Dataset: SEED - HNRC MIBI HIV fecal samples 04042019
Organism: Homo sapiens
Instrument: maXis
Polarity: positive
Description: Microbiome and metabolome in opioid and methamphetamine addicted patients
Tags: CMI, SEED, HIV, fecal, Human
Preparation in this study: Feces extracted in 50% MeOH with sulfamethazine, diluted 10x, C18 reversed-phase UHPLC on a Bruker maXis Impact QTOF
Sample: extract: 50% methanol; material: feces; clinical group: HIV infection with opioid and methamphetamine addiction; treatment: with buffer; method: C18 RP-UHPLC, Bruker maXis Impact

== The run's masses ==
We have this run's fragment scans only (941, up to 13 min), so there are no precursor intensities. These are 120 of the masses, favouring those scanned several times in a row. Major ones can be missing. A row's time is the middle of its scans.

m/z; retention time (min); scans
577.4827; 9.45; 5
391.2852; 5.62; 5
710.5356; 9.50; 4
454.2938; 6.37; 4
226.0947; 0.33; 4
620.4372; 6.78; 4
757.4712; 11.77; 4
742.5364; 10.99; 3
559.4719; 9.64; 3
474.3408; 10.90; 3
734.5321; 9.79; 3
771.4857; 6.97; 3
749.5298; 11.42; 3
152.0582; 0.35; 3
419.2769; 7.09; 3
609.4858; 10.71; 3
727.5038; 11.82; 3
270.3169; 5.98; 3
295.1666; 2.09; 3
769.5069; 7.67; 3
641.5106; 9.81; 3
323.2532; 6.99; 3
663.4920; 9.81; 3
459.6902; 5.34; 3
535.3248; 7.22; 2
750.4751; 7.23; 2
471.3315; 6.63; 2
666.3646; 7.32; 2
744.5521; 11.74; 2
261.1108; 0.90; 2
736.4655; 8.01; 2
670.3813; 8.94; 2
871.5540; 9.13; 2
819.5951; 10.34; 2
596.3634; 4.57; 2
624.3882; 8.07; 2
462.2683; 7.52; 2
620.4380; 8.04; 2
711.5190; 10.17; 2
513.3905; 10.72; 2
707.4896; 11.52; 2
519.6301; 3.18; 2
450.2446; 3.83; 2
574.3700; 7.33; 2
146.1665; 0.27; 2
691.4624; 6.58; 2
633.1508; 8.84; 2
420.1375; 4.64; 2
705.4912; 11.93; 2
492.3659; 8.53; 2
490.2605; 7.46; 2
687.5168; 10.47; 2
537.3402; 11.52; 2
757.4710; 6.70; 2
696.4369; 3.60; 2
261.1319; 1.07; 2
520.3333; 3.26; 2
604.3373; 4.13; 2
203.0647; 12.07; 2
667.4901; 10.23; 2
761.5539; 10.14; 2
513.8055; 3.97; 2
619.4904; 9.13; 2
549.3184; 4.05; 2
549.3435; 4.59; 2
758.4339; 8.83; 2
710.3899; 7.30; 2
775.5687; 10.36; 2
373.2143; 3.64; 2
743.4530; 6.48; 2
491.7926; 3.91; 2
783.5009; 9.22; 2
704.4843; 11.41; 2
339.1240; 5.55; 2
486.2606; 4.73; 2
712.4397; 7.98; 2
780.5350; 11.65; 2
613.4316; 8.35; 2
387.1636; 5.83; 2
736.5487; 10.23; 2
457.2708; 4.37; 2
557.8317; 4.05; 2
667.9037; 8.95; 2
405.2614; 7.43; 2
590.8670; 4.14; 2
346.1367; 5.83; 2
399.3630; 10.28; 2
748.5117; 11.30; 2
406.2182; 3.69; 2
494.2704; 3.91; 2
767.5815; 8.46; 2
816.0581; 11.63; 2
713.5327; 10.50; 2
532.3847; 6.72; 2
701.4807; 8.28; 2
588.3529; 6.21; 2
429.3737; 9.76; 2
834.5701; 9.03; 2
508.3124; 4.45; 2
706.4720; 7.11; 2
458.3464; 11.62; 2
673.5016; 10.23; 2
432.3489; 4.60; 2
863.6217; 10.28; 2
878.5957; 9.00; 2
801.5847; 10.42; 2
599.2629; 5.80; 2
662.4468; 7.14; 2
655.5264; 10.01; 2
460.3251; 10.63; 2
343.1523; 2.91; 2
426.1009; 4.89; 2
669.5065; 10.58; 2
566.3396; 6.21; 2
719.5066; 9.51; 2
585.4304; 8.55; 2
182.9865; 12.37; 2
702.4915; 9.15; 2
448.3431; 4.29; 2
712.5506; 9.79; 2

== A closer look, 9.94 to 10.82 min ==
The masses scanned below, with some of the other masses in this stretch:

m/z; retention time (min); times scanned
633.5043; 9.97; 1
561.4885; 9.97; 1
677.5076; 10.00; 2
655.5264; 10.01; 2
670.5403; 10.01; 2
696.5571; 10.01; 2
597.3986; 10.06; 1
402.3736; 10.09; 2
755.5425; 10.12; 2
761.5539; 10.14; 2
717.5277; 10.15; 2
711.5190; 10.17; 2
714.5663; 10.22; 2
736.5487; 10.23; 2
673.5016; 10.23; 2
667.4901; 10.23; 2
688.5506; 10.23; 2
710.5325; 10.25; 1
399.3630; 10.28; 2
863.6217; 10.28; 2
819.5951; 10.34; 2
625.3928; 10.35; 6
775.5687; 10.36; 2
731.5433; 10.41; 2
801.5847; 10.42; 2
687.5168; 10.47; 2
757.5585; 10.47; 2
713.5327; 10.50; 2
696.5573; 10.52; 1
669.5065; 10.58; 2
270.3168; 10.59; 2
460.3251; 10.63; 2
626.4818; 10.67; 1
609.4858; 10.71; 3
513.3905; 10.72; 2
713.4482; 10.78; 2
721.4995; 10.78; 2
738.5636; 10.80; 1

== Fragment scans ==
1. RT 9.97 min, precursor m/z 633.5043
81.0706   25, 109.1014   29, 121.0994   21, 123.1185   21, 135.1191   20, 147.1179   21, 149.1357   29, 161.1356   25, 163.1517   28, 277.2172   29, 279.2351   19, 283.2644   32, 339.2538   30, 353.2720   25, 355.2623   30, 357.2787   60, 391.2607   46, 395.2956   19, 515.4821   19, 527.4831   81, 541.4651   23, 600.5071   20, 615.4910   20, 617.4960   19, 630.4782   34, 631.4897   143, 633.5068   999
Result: Small ions: 147.1179 C11H15+, 123.1185 C9H15+, 109.1014 C8H13+, 81.0706 C6H9+.

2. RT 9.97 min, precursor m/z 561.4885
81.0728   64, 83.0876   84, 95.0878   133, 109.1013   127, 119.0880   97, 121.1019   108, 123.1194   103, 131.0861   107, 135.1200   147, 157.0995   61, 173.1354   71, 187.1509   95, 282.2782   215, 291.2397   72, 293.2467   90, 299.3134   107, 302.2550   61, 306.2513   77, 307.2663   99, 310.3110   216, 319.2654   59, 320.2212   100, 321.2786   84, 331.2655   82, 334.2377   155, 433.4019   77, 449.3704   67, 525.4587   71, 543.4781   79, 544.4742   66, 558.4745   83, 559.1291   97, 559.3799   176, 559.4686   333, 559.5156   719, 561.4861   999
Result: Tentative composition C34H66NaO4+. Another ion of the same compound would help confirm this. Some main peaks are unassigned, so the spectrum may be mixed.

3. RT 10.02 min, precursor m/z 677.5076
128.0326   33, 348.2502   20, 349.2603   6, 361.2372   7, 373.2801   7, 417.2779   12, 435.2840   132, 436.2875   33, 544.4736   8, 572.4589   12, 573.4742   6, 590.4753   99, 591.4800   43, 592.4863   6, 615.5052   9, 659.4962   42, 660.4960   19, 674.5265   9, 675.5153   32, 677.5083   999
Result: Tentative composition C37H70N2NaO7+. A better scan would help confirm this.

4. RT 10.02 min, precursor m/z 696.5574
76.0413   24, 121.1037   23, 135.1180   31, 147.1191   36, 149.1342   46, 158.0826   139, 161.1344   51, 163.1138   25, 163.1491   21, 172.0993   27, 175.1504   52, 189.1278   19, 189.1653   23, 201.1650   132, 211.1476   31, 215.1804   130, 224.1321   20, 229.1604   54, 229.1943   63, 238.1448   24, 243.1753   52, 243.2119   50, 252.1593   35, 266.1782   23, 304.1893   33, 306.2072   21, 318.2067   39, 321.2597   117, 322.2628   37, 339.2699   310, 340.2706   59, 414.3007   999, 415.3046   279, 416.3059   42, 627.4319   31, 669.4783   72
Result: Tentative composition C44H74NO5+.
Peak formulas, by exact mass:
414.3007: C26H40NO3+
339.2699: C24H35O+
321.2597: C24H33+
243.2119: C18H27+
243.1753: C17H23O+
229.1604: C16H21O+
215.1804: C16H23+
201.1650: C15H21+
175.1504: C13H19+
161.1344: C12H17+
158.0826: C7H12NO3+
149.1342: C11H17+

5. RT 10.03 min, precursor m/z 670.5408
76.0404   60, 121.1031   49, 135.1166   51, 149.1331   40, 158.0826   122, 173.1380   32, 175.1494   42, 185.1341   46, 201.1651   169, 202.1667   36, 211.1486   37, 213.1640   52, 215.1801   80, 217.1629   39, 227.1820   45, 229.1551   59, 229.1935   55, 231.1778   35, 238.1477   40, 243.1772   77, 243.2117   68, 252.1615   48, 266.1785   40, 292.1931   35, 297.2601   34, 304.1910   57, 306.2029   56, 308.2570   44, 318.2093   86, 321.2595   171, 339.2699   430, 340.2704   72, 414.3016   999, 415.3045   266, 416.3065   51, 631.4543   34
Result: Tentatively CCCCCCCCCCCCCCCC(=O)OC1CCC2(C)C(CCC3C2CC(O)C2(C)C(C(C)CCC(=O)NCC(=O)O)CCC32)C1 or a related isomer (C42H73NO6, [M+H-H2O]+).
Peak formulas, by exact mass:
414.3016: C26H40NO3+
339.2699: C24H35O+
321.2595: C24H33+
318.2093: C19H28NO3+
304.1910: C18H26NO3+
252.1615: C14H22NO3+
243.2117: C18H27+
243.1772: C17H23O+
227.1820: C17H23+
215.1801: C16H23+
213.1640: C16H21+
201.1651: C15H21+
185.1341: C14H17+
175.1494: C13H19+
158.0826: C7H12NO3+
149.1331: C11H17+
121.1031: C9H13+
76.0404: C2H6NO2+

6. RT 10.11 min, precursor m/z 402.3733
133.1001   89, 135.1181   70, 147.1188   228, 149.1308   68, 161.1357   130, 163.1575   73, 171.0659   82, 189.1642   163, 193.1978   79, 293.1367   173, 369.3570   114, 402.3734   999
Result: Ion formula C27H48NO+; adduct and structure open.

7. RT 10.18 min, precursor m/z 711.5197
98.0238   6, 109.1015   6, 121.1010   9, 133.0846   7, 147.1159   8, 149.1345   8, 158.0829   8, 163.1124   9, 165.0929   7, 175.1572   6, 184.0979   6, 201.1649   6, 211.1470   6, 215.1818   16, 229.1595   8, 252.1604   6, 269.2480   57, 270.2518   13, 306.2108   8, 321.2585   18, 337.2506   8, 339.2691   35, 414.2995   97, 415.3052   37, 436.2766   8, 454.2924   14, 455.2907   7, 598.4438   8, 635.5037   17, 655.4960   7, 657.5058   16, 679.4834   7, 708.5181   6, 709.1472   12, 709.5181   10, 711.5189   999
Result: Small ions: 158.0829 C7H12NO3+, 149.1345 C11H17+, 109.1015 C8H13+, 98.0238 C4H4NO2+.

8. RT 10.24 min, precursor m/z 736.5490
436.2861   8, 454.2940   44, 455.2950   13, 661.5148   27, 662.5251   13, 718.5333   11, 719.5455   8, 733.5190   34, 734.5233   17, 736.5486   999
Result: Ion C44H75NNaO6+, likely [M+Na]+ of C44H75NO6; structure open.

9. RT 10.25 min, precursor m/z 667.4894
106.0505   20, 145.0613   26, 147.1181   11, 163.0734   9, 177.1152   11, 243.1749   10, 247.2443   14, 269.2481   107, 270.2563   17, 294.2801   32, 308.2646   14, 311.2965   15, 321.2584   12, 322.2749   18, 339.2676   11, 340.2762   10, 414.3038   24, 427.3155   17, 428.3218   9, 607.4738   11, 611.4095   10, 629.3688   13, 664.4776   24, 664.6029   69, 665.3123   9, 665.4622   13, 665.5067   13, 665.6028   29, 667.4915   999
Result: Losses from the precursor: C2H4O2 to 607.4738. Small ions: 147.1181 C11H15+, 145.0613 C5H9N2O3+, 106.0505 C3H8NO3+.

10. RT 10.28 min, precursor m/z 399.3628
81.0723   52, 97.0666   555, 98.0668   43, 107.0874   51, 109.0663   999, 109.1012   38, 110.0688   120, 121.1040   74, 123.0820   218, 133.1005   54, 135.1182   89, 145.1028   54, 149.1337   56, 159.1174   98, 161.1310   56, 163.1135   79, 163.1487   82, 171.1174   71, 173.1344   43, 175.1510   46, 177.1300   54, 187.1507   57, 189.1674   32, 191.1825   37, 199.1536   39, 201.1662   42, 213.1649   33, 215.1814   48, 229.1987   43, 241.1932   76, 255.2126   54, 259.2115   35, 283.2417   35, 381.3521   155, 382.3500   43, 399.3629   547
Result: Tentatively campest-4-en-3-one, CC(C)C(C)CCC(C)C1CCC2C3CCC4=CC(=O)CCC4(C)C3CCC12C (C28H46O, [M+H]+).
Candidates for C28H46O [M+H]+, with the chance of each:
campest-4-en-3-one, CC(C)C(C)CCC(C)C1CCC2C3CCC4=CC(=O)CCC4(C)C3CCC12C (0.67)
CCC(C)CCCC(C)C1CCC2C3CCC4=CC(=O)CCC4(C)C3CCC12C (0.03)
not listed (0.30)
Peak formulas, by exact mass:
399.3629: C28H47O+ (precursor)
381.3521: C28H45+ (loss of H2O)
255.2126: C19H27+
215.1814: C16H23+
201.1662: C15H21+
187.1507: C14H19+
173.1344: C13H17+
171.1174: C13H15+
163.1487: C12H19+
163.1135: C11H15O+
159.1174: C12H15+
149.1337: C11H17+
145.1028: C11H13+
135.1182: C10H15+
123.0820: C8H11O+
109.0663: C7H9O+
107.0874: C8H11+
97.0666: C6H9O+

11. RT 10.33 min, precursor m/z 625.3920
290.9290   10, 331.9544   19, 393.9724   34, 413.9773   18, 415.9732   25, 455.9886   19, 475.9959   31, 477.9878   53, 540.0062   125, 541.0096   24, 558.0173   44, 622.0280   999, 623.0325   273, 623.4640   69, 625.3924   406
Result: Tentative composition C32H58NaO10+. Another ion of the same compound would help confirm this. Some main peaks are unassigned, so the spectrum may be mixed.

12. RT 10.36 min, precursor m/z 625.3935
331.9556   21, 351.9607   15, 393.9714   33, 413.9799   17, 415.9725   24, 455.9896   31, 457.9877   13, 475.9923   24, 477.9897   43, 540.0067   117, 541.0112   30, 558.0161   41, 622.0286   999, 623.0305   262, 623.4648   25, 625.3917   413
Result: Tentative composition C32H58NaO10+. Another ion of the same compound would help confirm this. Some main peaks are unassigned, so the spectrum may be mixed.

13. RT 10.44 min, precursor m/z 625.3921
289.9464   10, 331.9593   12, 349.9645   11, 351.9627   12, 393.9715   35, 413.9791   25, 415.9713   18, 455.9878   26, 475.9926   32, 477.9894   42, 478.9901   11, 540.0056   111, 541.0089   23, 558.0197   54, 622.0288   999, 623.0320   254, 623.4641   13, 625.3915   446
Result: Ion formula C32H58NaO10+; adduct and structure open. Another ion of the same compound would help confirm this. Some main peaks are unassigned, so the spectrum may be mixed.

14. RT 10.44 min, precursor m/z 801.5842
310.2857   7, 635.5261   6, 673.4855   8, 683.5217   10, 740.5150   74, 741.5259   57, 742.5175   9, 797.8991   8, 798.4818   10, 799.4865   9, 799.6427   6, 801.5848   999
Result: Tentative composition C46H82NaO9+. Another ion of the same compound would help confirm this.

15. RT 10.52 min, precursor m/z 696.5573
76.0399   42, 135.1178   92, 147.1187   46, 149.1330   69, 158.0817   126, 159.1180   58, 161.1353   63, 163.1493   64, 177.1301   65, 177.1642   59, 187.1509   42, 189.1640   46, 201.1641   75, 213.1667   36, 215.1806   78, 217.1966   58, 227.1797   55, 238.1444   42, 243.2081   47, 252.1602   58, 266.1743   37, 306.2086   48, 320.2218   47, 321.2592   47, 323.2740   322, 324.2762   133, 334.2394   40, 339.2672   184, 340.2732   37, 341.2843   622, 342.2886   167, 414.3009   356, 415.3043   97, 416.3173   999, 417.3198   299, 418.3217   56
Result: Likely CCCCCC=CCC=CCCCCCCCC(=O)OC1CCC2(C)C(CCC3C2CCC2(C)C(C(C)CCC(=O)NCC(=O)O)CCC32)C1 or a close isomer (C44H73NO5, [M+H]+).
Peak formulas, by exact mass:
416.3173: C26H42NO3+
414.3009: C26H40NO3+
341.2843: C24H37O+
323.2740: C24H35+
321.2592: C24H33+
306.2086: C18H28NO3+
252.1602: C14H22NO3+
238.1444: C13H20NO3+
227.1797: C17H23+
217.1966: C16H25+
215.1806: C16H23+
201.1641: C15H21+
189.1640: C14H21+
177.1642: C13H21+
163.1493: C12H19+
159.1180: C12H15+
158.0817: C7H12NO3+
149.1330: C11H17+
147.1187: C11H15+
135.1178: C10H15+
76.0399: C2H6NO2+

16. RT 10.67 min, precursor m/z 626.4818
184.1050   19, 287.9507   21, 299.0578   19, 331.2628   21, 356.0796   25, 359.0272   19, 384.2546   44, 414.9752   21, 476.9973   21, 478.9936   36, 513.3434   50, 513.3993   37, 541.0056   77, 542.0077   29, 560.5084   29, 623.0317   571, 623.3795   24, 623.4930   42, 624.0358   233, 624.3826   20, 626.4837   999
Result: Tentative composition C32H68NO10+. A better scan would help confirm this.

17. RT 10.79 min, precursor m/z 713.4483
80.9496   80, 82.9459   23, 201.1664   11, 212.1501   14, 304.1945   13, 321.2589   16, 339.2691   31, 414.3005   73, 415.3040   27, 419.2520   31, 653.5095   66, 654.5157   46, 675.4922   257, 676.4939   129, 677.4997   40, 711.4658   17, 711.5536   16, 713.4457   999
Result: Tentative composition C37H62N4NaO8+. A better scan would help confirm this.

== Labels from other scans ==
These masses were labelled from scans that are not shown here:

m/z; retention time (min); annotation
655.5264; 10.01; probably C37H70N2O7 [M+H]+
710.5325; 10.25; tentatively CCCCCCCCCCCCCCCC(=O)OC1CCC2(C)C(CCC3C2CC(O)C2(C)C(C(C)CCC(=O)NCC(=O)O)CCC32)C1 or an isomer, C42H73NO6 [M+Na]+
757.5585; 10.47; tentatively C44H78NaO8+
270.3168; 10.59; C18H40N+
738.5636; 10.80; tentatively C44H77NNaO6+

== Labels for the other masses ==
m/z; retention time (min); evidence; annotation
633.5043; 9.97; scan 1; not assigned
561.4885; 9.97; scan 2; tentatively C34H66NaO4+ (the spectrum may be mixed)
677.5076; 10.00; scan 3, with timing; probably [M+Na]+ of the molecule that gives 655.5264 (C37H70N2O7)
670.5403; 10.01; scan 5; tentatively CCCCCCCCCCCCCCCC(=O)OC1CCC2(C)C(CCC3C2CC(O)C2(C)C(C(C)CCC(=O)NCC(=O)O)CCC32)C1 or an isomer, C42H73NO6 [M+H-H2O]+
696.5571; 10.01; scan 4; tentatively C44H74NO5+
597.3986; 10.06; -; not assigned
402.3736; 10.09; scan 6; probably C27H48NO+
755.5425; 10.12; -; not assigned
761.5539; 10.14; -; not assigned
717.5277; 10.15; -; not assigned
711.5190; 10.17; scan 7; not assigned
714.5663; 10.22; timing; probably [M+H]+ of the molecule that gives 736.5487 (C44H75NO6)
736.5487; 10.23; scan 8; probably C44H75NO6 [M+Na]+
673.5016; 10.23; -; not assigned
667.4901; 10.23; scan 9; not assigned
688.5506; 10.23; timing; probably [M+H]+ of the molecule that gives 710.5325 (C42H73NO6)
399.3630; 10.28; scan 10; tentatively campest-4-en-3-one, C28H46O [M+H]+
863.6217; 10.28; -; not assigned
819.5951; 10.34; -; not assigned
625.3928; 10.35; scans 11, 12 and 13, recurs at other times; tentatively C32H58NaO10+ (the spectrum may be mixed) (perhaps background, or a peak's tail)
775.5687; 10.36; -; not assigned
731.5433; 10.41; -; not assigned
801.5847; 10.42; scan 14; tentatively C46H82NaO9+
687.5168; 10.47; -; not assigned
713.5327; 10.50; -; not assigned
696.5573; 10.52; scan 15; likely CCCCCC=CCC=CCCCCCCCC(=O)OC1CCC2(C)C(CCC3C2CCC2(C)C(C(C)CCC(=O)NCC(=O)O)CCC32)C1 or an isomer, C44H73NO5 [M+H]+
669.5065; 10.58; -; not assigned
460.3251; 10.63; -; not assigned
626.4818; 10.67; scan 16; tentatively C32H68NO10+
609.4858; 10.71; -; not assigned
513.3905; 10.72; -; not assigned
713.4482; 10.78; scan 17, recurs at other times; tentatively C37H62N4NaO8+ (perhaps background, or a peak's tail)
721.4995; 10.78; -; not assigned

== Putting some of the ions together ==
- At 10.01 min, 2 masses probably come from one molecule, C37H70N2O7: 655.5264 [M+H]+ and 677.5076 [M+Na]+.
- At 10.23 min, 2 masses probably come from one molecule, C44H75NO6: 736.5487 [M+Na]+ and 714.5663 [M+H]+.
- At 10.25 min, 2 masses probably come from one molecule, tentatively CCCCCCCCCCCCCCCC(=O)OC1CCC2(C)C(CCC3C2CC(O)C2(C)C(C(C)CCC(=O)NCC(=O)O)CCC32)C1 or an isomer (C42H73NO6): 710.5325 [M+Na]+ and 688.5506 [M+H]+.